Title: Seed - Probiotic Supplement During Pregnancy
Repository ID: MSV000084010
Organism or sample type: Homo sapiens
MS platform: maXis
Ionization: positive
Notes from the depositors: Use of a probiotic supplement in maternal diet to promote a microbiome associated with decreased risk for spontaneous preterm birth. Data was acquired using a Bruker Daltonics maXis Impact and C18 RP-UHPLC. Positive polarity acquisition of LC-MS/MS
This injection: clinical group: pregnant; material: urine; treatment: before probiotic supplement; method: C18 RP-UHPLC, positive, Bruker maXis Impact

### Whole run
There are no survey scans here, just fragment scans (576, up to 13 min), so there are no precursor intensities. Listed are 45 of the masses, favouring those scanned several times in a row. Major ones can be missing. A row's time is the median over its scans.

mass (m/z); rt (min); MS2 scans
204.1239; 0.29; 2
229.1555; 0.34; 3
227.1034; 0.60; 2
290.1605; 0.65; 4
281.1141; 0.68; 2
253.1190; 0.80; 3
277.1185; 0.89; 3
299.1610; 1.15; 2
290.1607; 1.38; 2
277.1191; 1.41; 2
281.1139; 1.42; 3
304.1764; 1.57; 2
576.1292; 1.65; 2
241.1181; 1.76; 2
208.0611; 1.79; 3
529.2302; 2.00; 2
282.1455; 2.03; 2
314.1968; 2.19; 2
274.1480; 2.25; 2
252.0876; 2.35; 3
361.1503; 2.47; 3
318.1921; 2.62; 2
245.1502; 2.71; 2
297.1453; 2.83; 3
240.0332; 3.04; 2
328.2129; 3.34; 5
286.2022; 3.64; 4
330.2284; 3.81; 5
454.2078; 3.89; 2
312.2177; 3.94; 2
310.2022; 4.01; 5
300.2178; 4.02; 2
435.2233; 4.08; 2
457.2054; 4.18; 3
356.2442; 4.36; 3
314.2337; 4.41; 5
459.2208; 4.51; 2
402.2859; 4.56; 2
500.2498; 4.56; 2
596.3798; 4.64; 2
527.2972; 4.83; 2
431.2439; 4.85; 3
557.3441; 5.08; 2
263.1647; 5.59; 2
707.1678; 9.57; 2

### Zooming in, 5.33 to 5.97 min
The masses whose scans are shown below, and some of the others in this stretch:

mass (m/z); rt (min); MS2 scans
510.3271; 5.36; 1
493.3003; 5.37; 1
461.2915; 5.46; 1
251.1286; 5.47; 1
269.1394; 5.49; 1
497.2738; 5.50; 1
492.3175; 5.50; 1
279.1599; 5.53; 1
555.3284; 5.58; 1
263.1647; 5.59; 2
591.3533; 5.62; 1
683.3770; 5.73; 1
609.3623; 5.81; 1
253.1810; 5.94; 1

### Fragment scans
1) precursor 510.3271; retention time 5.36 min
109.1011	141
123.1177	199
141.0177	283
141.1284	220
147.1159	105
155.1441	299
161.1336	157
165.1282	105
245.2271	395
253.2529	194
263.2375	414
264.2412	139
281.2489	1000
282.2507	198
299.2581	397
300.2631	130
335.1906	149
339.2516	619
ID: Likely formula C24H44O10 ([M+NH4]+, ion C24H48NO10+). A better scan would help confirm this.
Peak assignments:
109.1011 C8H13+
123.1177 C9H15+
141.1284 C9H17O+
155.1441 C10H19O+
161.1336 C12H17+
165.1282 C11H17O+
245.2271 C18H29+
253.2529 C17H33O+
263.2375 C18H31O+
281.2489 C18H33O2+
299.2581 C18H35O3+

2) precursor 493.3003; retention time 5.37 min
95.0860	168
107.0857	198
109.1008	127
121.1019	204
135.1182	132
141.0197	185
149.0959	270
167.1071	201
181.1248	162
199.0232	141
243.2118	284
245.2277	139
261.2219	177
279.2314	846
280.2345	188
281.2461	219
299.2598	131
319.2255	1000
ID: Best ion formula, uncertain: C24H45O10+. A better scan would help confirm this.

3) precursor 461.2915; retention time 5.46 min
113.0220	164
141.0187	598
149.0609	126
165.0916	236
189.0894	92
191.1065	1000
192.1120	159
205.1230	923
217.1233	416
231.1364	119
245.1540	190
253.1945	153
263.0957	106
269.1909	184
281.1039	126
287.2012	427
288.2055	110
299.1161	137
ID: Best ion formula, uncertain: C27H41O6+. A better scan would help confirm this.
Peak assignments:
141.0187 C6H5O4+
149.0609 C9H9O2+
165.0916 C10H13O2+
191.1065 C12H15O2+
205.1230 C13H17O2+
217.1233 C14H17O2+
245.1540 C16H21O2+
269.1909 C19H25O+
281.1039 C14H17O6+
287.2012 C19H27O2+

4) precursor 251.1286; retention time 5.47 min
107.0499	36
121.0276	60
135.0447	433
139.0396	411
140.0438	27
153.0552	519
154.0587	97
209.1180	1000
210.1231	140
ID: Likely formula C14H18O4 ([M+H]+, ion C14H19O4+).
Peak assignments:
135.0447 C8H7O2+
139.0396 C7H7O3+
153.0552 C8H9O3+
209.1180 C12H17O3+

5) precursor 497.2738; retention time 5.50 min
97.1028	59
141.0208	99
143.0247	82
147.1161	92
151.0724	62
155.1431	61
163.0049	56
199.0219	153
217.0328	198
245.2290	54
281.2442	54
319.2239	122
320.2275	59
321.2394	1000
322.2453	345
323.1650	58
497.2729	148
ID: The ion is C24H42NaO9+. This ion alone may not settle the call.

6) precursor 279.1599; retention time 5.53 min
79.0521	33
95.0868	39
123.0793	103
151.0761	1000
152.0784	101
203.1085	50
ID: Best ion formula, uncertain: C16H23O4+. This spectrum alone may not be enough to confirm it.
Peak assignments:
151.0761 C9H11O2+

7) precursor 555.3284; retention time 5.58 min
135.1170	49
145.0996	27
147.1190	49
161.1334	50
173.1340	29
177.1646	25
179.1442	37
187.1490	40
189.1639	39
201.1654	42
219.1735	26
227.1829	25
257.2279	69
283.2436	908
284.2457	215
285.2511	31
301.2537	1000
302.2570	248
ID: Likely formula C28H43NO9 ([M+NH4]+, ion C28H47N2O9+).
Ranked candidates for C28H43NO9 [M+NH4]+:
CC(=O)C1CCC2C3CCC4CC(OC(=O)NC5OC(C(=O)O)C(O)C(O)C5O)CCC4(C)C3CCC12C (in silico), p=0.13
not listed, p=0.87
Peak assignments:
135.1170 C10H15+
161.1334 C12H17+
201.1654 C15H21+
257.2279 C19H29+
283.2436 C21H31+
301.2537 C21H33O+

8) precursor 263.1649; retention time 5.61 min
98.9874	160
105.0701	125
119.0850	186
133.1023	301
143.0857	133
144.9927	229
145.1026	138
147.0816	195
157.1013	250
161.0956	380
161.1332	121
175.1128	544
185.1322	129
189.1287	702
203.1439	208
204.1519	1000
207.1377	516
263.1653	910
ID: Likely formula C16H22O3 ([M+H]+, ion C16H23O3+).
Peak assignments:
105.0701 C8H9+
119.0850 C9H11+
133.1023 C10H13+
143.0857 C11H11+
145.1026 C11H13+
147.0816 C10H11O+
157.1013 C12H13+
161.1332 C12H17+
175.1128 C12H15O+
185.1322 C14H17+
189.1287 C13H17O+
203.1439 C14H19O+
204.1519 C14H20O+•
207.1377 C13H19O2+
263.1653 C16H23O3+ precursor

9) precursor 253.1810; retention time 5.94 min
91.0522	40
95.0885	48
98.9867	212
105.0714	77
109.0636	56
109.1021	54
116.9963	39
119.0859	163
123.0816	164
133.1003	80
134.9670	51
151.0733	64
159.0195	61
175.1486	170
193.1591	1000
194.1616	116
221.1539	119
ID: Best ion formula, uncertain: C15H25O3+. This spectrum alone may not be enough to confirm it.
Peak assignments:
109.1021 C8H13+
119.0859 C9H11+
123.0816 C8H11O+
175.1486 C13H19+
193.1591 C13H21O+
221.1539 C14H21O2+

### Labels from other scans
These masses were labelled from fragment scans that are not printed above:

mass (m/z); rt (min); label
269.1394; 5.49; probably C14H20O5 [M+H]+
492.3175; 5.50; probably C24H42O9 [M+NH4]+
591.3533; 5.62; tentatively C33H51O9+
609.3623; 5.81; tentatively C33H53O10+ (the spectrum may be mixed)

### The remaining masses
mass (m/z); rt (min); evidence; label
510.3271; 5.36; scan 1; probably C24H44O10 [M+NH4]+
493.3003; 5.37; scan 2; tentatively C24H45O10+
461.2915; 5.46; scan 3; tentatively C27H41O6+
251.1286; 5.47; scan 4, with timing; probably [M+H-H2O]+ of the molecule that gives 269.1394 (C14H20O5)
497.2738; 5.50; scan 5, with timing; probably [M+Na]+ of the molecule that gives 492.3175 (C24H42O9)
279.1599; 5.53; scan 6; tentatively C16H23O4+
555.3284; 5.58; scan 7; probably C28H43NO9 [M+NH4]+
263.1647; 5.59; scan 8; probably C16H22O3 [M+H]+
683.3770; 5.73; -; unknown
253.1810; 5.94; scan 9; tentatively C15H25O3+

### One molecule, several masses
- At 5.49 min, 2 masses probably come from one molecule, C14H20O5: 269.1394 [M+H]+ and 251.1286 [M+H-H2O]+.
- At 5.50 min, 2 masses probably come from one molecule, C24H42O9: 492.3175 [M+NH4]+ and 497.2738 [M+Na]+.